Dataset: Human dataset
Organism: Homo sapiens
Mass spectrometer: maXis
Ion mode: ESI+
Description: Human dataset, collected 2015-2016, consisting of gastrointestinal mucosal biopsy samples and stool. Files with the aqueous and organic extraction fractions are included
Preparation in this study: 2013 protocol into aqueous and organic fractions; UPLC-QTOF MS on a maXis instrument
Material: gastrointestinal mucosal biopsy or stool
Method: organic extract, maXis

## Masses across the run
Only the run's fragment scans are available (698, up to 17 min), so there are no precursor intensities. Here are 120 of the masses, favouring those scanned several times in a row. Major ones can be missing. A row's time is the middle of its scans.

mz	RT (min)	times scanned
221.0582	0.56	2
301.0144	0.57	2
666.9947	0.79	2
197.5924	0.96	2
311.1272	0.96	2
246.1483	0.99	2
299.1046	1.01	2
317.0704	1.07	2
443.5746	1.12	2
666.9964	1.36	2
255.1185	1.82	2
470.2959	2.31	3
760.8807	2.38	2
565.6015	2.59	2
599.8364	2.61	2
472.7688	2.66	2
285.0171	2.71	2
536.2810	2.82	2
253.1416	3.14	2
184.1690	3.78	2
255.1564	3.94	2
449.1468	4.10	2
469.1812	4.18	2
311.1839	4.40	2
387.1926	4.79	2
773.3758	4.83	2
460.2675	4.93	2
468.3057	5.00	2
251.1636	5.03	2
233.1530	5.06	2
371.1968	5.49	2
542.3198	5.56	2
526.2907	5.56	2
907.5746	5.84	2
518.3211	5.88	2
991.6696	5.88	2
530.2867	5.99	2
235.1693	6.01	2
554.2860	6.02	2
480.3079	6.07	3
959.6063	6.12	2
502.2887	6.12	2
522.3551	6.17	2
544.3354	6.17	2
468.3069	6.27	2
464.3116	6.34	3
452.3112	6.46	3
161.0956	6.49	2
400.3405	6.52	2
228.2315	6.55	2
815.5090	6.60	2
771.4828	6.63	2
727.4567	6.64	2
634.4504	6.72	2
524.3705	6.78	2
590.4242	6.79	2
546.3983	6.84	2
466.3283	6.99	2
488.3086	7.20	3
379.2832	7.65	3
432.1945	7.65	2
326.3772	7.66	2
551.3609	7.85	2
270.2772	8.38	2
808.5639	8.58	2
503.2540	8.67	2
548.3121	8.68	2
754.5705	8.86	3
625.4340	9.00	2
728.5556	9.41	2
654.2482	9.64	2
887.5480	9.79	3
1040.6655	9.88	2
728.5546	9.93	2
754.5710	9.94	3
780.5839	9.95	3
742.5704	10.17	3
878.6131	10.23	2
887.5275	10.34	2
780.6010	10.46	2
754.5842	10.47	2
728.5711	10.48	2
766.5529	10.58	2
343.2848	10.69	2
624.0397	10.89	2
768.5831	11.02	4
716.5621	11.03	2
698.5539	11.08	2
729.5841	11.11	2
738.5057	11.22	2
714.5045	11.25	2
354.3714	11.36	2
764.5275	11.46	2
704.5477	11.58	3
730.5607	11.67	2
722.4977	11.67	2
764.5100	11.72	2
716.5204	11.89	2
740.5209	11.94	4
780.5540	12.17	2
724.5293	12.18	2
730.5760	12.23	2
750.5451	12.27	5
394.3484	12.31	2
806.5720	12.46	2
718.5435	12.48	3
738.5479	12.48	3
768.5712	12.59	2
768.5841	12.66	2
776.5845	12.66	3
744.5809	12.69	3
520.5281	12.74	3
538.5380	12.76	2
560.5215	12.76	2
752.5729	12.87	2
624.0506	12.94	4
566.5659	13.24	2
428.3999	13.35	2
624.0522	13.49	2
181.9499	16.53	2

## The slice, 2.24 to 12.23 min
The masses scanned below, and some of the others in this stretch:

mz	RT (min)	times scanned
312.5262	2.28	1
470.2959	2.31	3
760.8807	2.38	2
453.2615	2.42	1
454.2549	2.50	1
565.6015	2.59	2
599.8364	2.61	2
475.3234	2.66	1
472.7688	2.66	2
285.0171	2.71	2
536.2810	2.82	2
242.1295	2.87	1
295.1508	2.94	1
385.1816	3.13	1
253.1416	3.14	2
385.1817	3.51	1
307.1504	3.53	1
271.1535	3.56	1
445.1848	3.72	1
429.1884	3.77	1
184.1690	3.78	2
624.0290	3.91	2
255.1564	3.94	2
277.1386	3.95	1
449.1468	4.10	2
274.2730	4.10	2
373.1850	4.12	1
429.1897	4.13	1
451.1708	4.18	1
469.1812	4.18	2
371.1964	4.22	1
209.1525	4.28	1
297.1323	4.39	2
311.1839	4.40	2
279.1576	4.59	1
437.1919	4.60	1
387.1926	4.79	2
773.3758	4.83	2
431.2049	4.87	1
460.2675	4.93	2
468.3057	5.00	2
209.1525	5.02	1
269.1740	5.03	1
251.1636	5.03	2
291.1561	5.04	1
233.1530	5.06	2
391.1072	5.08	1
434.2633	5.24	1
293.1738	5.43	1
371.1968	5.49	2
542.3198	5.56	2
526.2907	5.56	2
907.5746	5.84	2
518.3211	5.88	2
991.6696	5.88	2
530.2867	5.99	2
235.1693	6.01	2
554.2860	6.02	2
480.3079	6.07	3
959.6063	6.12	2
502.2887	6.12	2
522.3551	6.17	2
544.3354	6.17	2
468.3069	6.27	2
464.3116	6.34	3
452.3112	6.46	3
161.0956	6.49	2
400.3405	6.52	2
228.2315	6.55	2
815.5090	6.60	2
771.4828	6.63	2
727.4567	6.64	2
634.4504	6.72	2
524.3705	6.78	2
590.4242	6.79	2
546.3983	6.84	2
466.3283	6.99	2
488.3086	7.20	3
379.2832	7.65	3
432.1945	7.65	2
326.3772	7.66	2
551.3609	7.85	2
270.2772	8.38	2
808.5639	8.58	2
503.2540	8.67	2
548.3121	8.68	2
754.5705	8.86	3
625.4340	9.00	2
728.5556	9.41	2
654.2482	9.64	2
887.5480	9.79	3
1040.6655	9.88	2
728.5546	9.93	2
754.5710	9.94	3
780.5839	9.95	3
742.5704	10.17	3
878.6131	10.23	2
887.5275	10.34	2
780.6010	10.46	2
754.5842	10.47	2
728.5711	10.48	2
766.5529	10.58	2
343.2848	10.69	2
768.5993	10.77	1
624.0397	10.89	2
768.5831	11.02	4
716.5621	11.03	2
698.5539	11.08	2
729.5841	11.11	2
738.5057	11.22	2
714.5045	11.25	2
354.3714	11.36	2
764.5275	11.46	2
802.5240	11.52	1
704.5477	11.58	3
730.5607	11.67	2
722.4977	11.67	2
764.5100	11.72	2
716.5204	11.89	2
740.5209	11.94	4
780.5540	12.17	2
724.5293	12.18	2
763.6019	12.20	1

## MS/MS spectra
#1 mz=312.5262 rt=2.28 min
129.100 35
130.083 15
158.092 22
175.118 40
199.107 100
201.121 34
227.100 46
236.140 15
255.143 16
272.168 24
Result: Unassigned.

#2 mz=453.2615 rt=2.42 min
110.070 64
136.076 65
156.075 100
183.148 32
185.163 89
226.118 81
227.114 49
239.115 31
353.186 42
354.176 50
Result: Unknown.

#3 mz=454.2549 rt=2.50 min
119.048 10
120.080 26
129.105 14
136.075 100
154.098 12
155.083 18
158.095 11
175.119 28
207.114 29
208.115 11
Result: Candidate ion formulas, none certain: C22H36N3O7+, score 0.15.

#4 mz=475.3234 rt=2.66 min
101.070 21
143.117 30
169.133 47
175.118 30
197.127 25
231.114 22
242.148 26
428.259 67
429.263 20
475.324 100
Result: Tentative composition C24H44N4NaO4+. Another ion of the same compound would help confirm this. (p = 0.62).
Fragment ions:
475.324 = C24H44N4NaO4+ (precursor)
175.118 = C6H15N4O2+
169.133 = C9H17N2O+
143.117 = C7H15N2O+
101.070 = C4H9N2O+

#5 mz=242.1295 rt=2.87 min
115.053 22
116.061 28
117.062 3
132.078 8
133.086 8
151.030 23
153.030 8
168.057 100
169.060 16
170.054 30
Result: Likely threo-Dihydrobupropion, CC(NC(C)(C)C)C(O)c1cccc(Cl)c1 (C13H20ClNO, [M+H]+). (p = 0.89).
Possible structures for C13H20ClNO [M+H]+ (probability):
threo-Dihydrobupropion, CC(NC(C)(C)C)C(O)c1cccc(Cl)c1, p=0.89
other, p=0.11
Fragment ions:
168.057 = C9H11ClN+ loss of C4H10O
115.053 = C9H7+

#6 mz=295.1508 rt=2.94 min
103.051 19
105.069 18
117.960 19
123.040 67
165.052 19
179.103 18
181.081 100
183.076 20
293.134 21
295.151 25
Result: Tentative composition C16H23O5+. This scan alone may not settle the call. Much of the strong signal is not assigned to this ion.

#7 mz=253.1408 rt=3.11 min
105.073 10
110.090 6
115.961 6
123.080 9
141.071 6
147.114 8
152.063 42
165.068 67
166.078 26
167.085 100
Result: Tentative composition C14H21O4+. This scan alone may not settle the call. (p = 0.68).
Fragment ions:
167.085 = C13H11+
165.068 = C13H9+
141.071 = C11H9+
123.080 = C8H11O+

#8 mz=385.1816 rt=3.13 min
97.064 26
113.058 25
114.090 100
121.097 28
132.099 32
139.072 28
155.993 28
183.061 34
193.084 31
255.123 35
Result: Tentative composition C19H29O8+. This scan alone may not settle the call.

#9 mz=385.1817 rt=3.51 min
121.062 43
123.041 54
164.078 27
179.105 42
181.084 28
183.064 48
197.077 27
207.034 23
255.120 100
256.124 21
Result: [M+H]+ of C19H28O8; best candidate, uncertain: Artesunate, CC1CCC2C(C)C(OC(=O)CCC(=O)O)OC3OC4(C)CCC1C32OO4. (p = 0.58).
Possible structures for C19H28O8 [M+H]+ (probability):
Artesunate, CC1CCC2C(C)C(OC(=O)CCC(=O)O)OC3OC4(C)CCC1C32OO4, p=0.58
other, p=0.42
Fragment ions:
255.120 = C13H19O5+
183.064 = C9H11O4+
181.084 = C10H13O3+
179.105 = C11H15O2+

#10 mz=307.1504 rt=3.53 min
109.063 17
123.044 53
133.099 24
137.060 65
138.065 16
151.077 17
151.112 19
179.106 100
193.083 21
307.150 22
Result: Tentative composition C15H24NaO5+. This scan alone may not settle the call. (p = 0.67).
Fragment ions:
307.150 = C15H24NaO5+ (precursor)
193.083 = C9H14NaO3+
151.112 = C10H15O+
137.060 = C8H9O2+
123.044 = C7H7O2+

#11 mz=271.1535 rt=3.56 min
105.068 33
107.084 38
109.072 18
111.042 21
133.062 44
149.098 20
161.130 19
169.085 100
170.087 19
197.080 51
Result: Tentative composition C14H23O5+. (p = 0.52).
Fragment ions:
197.080 = C10H13O4+ loss of C4H10O
169.085 = C9H13O3+
107.084 = C8H11+
105.068 = C8H9+

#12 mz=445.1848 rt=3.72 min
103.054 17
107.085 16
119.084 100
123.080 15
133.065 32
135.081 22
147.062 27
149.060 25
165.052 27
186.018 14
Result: Tentative composition C24H29O8+. This scan alone may not settle the call. (p = 0.72).
Fragment ions:
165.052 = C9H9O3+
149.060 = C9H9O2+
135.081 = C9H11O+
133.065 = C9H9O+
123.080 = C8H11O+
119.084 = C9H11+
107.085 = C8H11+
103.054 = C8H7+

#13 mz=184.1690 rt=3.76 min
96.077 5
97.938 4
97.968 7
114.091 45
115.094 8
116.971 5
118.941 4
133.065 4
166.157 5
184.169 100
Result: Ion C11H22NO+, likely [M+H]+ of C11H21NO; structure open. (p = 0.71).
Fragment ions:
184.169 = C11H22NO+ (precursor)
166.157 = C11H20N+ loss of H2O
114.091 = C6H12NO+ loss of C5H10

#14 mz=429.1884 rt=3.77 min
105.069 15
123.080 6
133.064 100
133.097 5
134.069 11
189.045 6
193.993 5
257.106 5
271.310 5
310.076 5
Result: Tentative composition C24H29O7+. (p = 0.69).
Fragment ions:
133.064 = C9H9O+
123.080 = C8H11O+
105.069 = C8H9+

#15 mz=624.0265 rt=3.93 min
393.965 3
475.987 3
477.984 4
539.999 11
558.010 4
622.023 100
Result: Likely inorganic or metal-containing ion. This scan alone may not settle the call. (p = 0.60)

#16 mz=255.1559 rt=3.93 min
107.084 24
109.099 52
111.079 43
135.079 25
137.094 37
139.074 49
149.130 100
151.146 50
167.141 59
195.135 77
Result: Tentative composition C14H23O4+. This scan alone may not settle the call. (p = 0.86).
Fragment ions:
195.135 = C12H19O2+ loss of C2H4O2
167.141 = C11H19O+ loss of C3H4O3
151.146 = C11H19+
149.130 = C11H17+
139.074 = C8H11O2+
135.079 = C9H11O+
111.079 = C7H11O+
109.099 = C8H13+
107.084 = C8H11+

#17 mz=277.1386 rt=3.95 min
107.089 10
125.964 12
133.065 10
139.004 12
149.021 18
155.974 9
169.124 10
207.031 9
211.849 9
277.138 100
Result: Tentative composition C14H22NaO4+. Another ion of the same compound would help confirm this.

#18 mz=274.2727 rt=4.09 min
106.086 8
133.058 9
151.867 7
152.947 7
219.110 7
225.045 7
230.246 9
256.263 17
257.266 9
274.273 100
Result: Tentative composition C16H36NO2+.

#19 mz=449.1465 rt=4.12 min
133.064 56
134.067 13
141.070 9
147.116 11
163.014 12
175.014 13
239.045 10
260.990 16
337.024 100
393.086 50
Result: Tentative composition C19H31O8P2+. This scan alone may not settle the call. (p = 0.69).
Possible structures for C19H30O8P2 [M+H]+ (probability):
CC(C)(C)c1ccc(OP2(=O)OCC3(COP(=O)(O)OC3)CO2)c(C(C)(C)C)c1, p=0.32
other, p=0.68
Fragment ions:
393.086 = C15H23O8P2+ loss of C4H8
337.024 = C11H15O8P2+
260.990 = C5H11O8P2+
175.014 = C6H8O4P+
163.014 = C5H8O4P+
147.116 = C11H15+
141.070 = C11H9+
133.064 = C9H9O+

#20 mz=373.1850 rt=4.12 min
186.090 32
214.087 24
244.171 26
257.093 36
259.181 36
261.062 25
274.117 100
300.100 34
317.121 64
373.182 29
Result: Ion C19H25N4O4+, likely [M+H]+ of C19H24N4O4; structure open. This scan alone may not settle the call. (p = 0.79).
Fragment ions:
317.121 = C15H17N4O4+ loss of C4H8
300.100 = C15H14N3O4+ loss of C4H11N
274.117 = C14H16N3O3+ loss of C5H9NO
261.062 = C11H9N4O4+
259.181 = C16H23N2O+
257.093 = C14H13N2O3+
244.171 = C16H22NO+
214.087 = C13H12NO2+
186.090 = C12H12NO+

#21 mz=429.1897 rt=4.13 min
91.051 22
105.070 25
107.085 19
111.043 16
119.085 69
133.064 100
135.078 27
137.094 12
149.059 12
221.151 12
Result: Tentative composition C24H29O7+. (p = 0.80).
Fragment ions:
221.151 = C14H21O2+
149.059 = C9H9O2+
137.094 = C9H13O+
135.078 = C9H11O+
133.064 = C9H9O+
119.085 = C9H11+
111.043 = C6H7O2+
107.085 = C8H11+
105.070 = C8H9+

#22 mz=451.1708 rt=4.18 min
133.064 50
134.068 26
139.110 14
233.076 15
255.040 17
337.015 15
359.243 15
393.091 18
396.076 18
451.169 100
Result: Composition C24H28NaO7+; not identified further. Another ion of the same compound would help confirm this. Much of the strong signal is not assigned to this ion.

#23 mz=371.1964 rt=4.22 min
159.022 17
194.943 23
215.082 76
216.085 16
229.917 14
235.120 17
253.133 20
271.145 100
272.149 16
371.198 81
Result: Tentative composition C21H27N2O4+. This scan alone may not settle the call. (p = 0.83).
Fragment ions:
371.198 = C21H27N2O4+ (precursor)
271.145 = C16H19N2O2+
253.133 = C16H17N2O+
235.120 = C16H15N2+
215.082 = C12H11N2O2+

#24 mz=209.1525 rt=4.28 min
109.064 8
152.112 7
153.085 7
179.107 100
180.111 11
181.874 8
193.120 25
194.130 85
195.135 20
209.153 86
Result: Tentative composition C13H21O2+. (p = 0.80).
Fragment ions:
209.153 = C13H21O2+ (precursor)
193.120 = C12H17O2+ loss of CH4
179.107 = C11H15O2+ loss of C2H6
109.064 = C7H9O+

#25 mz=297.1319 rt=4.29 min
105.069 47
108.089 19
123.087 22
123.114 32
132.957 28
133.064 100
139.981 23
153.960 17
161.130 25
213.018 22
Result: Tentative composition C15H21O6+. This scan alone may not settle the call. Much of the strong signal is not assigned to this ion.

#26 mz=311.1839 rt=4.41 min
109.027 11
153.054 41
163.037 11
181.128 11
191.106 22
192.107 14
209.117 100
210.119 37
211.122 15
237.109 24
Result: Ion C17H27O5+, likely [M+H]+ of C17H26O5; structure open. This scan alone may not settle the call. (p = 0.84).
Fragment ions:
237.109 = C13H17O4+ loss of C4H10O
209.117 = C12H17O3+
191.106 = C12H15O2+
153.054 = C8H9O3+
109.027 = C6H5O2+

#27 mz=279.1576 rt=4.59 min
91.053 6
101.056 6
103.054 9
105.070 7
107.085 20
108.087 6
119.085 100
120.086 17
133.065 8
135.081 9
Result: Tentative composition C16H23O4+. (p = 0.54).
Fragment ions:
135.081 = C9H11O+
133.065 = C9H9O+
119.085 = C9H11+
107.085 = C8H11+
105.070 = C8H9+
103.054 = C8H7+
91.053 = C7H7+

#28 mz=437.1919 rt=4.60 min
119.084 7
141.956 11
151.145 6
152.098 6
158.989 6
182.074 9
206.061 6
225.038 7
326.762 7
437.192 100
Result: Tentative composition C24H30NaO6+. This scan alone may not settle the call.

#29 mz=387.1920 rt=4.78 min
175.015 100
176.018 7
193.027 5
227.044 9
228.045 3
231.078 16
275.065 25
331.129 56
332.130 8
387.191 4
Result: Tentative composition C19H32O6P+. (p = 0.66).
Fragment ions:
387.191 = C19H32O6P+ (precursor)
331.129 = C15H24O6P+ loss of C4H8
275.065 = C11H16O6P+
231.078 = C10H16O4P+
227.044 = C10H12O4P+
175.015 = C6H8O4P+

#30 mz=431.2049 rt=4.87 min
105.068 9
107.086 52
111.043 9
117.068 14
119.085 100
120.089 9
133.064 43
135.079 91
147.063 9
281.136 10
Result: Tentative composition C24H31O7+. (p = 0.58).
Fragment ions:
281.136 = C15H21O5+
147.063 = C6H11O4+
135.079 = C9H11O+
133.064 = C9H9O+
119.085 = C9H11+
117.068 = C9H9+
111.043 = C6H7O2+
107.086 = C8H11+
105.068 = C8H9+

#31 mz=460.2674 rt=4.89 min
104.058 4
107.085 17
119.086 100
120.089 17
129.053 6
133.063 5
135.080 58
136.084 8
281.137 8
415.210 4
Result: Composition C26H38NO6+; not identified further. This scan alone may not settle the call. (p = 0.96).
Fragment ions:
415.210 = C24H31O6+ loss of C2H7N
281.137 = C15H21O5+
135.080 = C9H11O+
133.063 = C9H9O+
129.053 = C6H9O3+
119.086 = C9H11+
107.085 = C8H11+

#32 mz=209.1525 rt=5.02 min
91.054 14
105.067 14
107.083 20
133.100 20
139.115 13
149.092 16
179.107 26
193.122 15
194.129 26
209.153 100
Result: Tentative composition C13H21O2+.

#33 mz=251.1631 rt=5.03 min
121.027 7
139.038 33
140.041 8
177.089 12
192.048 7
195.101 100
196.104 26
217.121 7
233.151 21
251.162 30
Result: [M+H]+ of C15H22O3; best candidate, uncertain: 3,5-Di-Tert-Butyl-4-Hydroxybenzoic Acid, CC(C)(C)c1cc(C(=O)O)cc(C(C)(C)C)c1O. (p = 0.69). Likely class: Benzene and substituted derivatives.
Possible structures for C15H22O3 [M+H]+ (probability):
3,5-Di-Tert-Butyl-4-Hydroxybenzoic Acid, CC(C)(C)c1cc(C(=O)O)cc(C(C)(C)C)c1O, p=0.69
other, p=0.31
Fragment ions:
251.162 = C15H23O3+ (precursor)
233.151 = C15H21O2+ loss of H2O
217.121 = C14H17O2+
195.101 = C11H15O3+ loss of C4H8
177.089 = C11H13O2+ loss of C4H10O
139.038 = C7H7O3+
121.027 = C7H5O2+

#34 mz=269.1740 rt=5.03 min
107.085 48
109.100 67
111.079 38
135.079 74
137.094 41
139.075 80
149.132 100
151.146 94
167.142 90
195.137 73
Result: Ion C15H25O4+, likely [M+H]+ of C15H24O4; structure open. (p = 0.72).
Fragment ions:
195.137 = C12H19O2+ loss of C3H6O2
167.142 = C11H19O+
151.146 = C11H19+
149.132 = C11H17+
139.075 = C8H11O2+
137.094 = C9H13O+
135.079 = C9H11O+
111.079 = C7H11O+
109.100 = C8H13+
107.085 = C8H11+

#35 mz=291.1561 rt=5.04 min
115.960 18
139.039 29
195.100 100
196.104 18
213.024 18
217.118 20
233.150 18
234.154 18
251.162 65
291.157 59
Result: Comes out with scan 34, and together they fit one molecule, C15H24O4, as [M+H]+ there and [M+Na]+ here. So this ion is probably C15H24NaO4+.
Fragment ions:
291.157 = C15H24NaO4+ (precursor)
233.150 = C13H22NaO2+ loss of C2H2O2
217.118 = C12H18NaO2+ loss of C3H6O2
139.039 = C7H7O3+

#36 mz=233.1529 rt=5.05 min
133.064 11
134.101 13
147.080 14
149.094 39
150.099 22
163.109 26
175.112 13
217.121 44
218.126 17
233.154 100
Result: Tentative composition C15H21O2+.

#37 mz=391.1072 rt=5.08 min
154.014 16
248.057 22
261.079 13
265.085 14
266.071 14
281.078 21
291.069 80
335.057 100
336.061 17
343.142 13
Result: Candidate ion formulas, none certain: C17H19N4O5S+, score 0.10.

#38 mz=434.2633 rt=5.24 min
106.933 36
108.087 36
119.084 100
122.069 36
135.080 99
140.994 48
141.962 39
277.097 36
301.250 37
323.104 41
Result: Tentative composition C21H41NO6P+. Another ion of the same compound would help confirm this.

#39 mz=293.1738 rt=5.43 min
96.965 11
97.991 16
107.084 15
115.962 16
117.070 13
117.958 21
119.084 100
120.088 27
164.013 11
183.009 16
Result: Tentative composition C17H25O4+. Much of the strong signal is not assigned to this ion.

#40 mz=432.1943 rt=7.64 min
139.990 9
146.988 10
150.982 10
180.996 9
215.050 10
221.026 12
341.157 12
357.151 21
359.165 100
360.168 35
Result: Candidate ion formulas, none certain: C22H30N3O4S+, score 0.20.

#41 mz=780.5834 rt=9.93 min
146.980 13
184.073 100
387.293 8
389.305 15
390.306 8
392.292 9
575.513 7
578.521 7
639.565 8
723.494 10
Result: Tentative composition C45H83NO7P+. (p = 0.76). Likely class: Glycerophospholipids.
Fragment ions:
578.521 = C33H73NO4P+
575.513 = C34H72O4P+
389.305 = C25H41O3+

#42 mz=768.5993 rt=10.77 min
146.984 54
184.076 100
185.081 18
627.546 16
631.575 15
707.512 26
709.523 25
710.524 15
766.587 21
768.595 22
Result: A weak lead: SM 38:5;O2, C43H79N2O6P, [M+NH4]+. (p = 0.57).
Fragment ions:
768.595 = C43H83N3O6P+ (precursor)
710.524 = C39H73N3O6P+ loss of C4H10
709.523 = C40H74N2O6P+ loss of C3H9N
184.076 = C12H10NO+
146.984 = C4H4O4P+

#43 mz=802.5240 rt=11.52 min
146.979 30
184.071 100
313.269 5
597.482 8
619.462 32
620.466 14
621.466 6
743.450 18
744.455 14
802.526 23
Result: Composition C44H78NNaO8P+; not identified further. (p = 0.92). Likely class: Glycerophospholipids. This scan alone may not settle the call.
Fragment ions:
802.526 = C44H78NNaO8P+ (precursor)
744.455 = C40H68NNaO8P+ loss of C4H10

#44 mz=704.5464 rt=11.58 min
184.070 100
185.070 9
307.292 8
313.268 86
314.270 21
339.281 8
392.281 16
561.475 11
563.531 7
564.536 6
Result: Tentative composition C39H77NO7P+. What was isolated is the M+2 isotope of that ion.

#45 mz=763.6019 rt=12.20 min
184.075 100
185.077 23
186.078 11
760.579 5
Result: Tentative composition C41H84N2O8P+. (p = 0.68)

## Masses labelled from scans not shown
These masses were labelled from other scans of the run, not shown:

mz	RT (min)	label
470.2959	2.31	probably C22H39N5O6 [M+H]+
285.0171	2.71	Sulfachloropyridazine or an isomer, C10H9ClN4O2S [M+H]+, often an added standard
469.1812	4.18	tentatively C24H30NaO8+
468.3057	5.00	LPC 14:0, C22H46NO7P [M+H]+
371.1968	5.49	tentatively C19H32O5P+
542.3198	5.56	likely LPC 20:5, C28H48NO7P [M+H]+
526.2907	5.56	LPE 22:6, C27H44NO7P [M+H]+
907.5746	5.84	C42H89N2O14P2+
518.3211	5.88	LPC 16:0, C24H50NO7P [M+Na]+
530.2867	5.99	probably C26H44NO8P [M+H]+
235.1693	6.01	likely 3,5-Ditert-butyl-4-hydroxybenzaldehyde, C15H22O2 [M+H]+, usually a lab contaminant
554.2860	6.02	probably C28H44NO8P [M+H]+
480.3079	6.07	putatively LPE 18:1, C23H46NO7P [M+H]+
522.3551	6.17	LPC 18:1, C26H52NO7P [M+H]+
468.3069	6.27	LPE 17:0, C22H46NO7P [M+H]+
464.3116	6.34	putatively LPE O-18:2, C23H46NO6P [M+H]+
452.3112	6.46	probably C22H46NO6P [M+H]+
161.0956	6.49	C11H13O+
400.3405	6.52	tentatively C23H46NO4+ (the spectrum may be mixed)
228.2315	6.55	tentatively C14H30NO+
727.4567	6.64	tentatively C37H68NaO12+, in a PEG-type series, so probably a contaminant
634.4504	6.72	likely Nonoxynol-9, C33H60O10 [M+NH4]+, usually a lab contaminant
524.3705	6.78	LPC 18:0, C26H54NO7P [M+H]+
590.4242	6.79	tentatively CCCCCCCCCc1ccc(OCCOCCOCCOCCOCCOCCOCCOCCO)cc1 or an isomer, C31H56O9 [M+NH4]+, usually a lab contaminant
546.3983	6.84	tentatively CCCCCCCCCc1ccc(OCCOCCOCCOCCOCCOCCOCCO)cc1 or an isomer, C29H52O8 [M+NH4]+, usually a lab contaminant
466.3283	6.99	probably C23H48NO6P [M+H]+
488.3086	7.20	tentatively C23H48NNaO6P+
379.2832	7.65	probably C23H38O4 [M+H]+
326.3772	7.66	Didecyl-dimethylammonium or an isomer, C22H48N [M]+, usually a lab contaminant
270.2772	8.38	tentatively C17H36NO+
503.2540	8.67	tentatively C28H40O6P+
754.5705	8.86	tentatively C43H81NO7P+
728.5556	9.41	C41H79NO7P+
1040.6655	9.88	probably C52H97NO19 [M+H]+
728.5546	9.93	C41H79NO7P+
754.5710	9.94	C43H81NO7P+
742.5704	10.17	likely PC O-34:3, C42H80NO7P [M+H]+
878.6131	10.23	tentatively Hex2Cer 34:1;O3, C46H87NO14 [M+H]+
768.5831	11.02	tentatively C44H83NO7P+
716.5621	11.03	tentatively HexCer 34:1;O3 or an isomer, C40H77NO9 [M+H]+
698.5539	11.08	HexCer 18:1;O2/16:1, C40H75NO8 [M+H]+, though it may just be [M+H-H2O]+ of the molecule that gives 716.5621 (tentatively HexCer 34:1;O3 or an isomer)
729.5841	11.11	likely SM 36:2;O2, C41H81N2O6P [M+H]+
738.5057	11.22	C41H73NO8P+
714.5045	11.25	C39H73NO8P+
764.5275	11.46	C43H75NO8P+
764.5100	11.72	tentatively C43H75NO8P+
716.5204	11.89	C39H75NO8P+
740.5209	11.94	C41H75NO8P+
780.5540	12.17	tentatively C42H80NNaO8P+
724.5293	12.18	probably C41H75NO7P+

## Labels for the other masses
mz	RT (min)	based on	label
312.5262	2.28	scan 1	unknown
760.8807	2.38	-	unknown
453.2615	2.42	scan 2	unknown
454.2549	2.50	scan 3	unknown
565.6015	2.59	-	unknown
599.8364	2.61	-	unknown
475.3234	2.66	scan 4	tentatively C24H44N4NaO4+
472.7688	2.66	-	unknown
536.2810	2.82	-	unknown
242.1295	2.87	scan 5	likely threo-Dihydrobupropion, C13H20ClNO [M+H]+
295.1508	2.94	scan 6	tentatively C16H23O5+ (the spectrum may be mixed)
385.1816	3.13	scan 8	tentatively C19H29O8+
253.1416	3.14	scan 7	tentatively C14H21O4+
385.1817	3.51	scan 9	tentatively Artesunate, C19H28O8 [M+H]+
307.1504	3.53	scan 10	tentatively C15H24NaO5+
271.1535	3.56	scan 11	tentatively C14H23O5+
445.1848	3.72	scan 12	tentatively C24H29O8+
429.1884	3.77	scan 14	tentatively C24H29O7+
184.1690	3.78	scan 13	probably C11H21NO [M+H]+
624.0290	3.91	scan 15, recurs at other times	probably an inorganic or metal-containing ion (perhaps background, or a peak's tail)
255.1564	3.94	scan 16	tentatively C14H23O4+
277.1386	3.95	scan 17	tentatively C14H22NaO4+
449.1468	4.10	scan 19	tentatively C19H31O8P2+
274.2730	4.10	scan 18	tentatively C16H36NO2+
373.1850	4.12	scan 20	probably C19H24N4O4 [M+H]+
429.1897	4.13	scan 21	tentatively C24H29O7+
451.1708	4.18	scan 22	probably C24H28NaO7+ (the spectrum may be mixed)
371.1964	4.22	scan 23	tentatively C21H27N2O4+
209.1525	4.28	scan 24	tentatively C13H21O2+
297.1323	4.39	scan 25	tentatively C15H21O6+ (the spectrum may be mixed)
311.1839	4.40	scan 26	probably C17H26O5 [M+H]+
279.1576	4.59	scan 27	tentatively C16H23O4+
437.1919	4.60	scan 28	tentatively C24H30NaO6+
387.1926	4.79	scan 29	tentatively C19H32O6P+
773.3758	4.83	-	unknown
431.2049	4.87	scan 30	tentatively C24H31O7+
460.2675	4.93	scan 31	probably C26H38NO6+
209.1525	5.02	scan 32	tentatively C13H21O2+
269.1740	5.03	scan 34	probably C15H24O4 [M+H]+
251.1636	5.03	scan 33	tentatively 3,5-Di-Tert-Butyl-4-Hydroxybenzoic Acid, C15H22O3 [M+H]+, usually a lab contaminant
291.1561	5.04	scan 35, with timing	probably [M+Na]+ of the molecule that gives 269.1740 (C15H24O4)
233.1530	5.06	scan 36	tentatively C15H21O2+
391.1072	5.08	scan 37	unknown
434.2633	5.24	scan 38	tentatively C21H41NO6P+
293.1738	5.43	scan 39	tentatively C17H25O4+ (the spectrum may be mixed)
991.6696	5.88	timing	probably [2M+H]+ of the molecule that gives 518.3211 (LPC 16:0)
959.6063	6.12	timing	probably [2M+H]+ of the molecule that gives 480.3079 (putatively LPE 18:1)
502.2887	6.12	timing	probably [M+Na]+ of the molecule that gives 480.3079 (putatively LPE 18:1)
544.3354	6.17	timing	probably [M+Na]+ of the molecule that gives 522.3551 (LPC 18:1)
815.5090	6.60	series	likely a PEG-type polymer or detergent, in a series 44.026 Da apart in neutral mass
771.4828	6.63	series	likely a PEG-type polymer or detergent, in a series 44.026 Da apart in neutral mass
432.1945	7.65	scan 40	unknown
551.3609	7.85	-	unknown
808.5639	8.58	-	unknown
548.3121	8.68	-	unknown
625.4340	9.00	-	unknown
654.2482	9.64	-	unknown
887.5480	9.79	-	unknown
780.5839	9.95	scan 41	tentatively C45H83NO7P+
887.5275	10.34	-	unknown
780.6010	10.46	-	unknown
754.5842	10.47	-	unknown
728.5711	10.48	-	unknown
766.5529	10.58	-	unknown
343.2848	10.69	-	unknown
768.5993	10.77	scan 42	tentatively SM 38:5;O2, C43H79N2O6P [M+NH4]+
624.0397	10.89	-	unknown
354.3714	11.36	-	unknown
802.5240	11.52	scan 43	probably C44H78NNaO8P+
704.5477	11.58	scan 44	perhaps an isotope peak of C39H77NO7P+
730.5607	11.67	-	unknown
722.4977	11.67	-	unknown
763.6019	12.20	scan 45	tentatively C41H84N2O8P+

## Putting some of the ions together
- At 5.03 min, 2 masses probably come from one molecule, C15H24O4: 269.1740 [M+H]+ and 291.1561 [M+Na]+.
- At 5.88 min, 2 masses probably come from one molecule, LPC 16:0 (C24H50NO7P): 518.3211 [M+Na]+ and 991.6696 [2M+H]+.
- At 6.07 min, 3 masses probably come from one molecule, putatively LPE 18:1 (C23H46NO7P): 480.3079 [M+H]+, 502.2887 [M+Na]+ and 959.6063 [2M+H]+.
- At 6.17 min, 2 masses probably come from one molecule, LPC 18:1 (C26H52NO7P): 522.3551 [M+H]+ and 544.3354 [M+Na]+.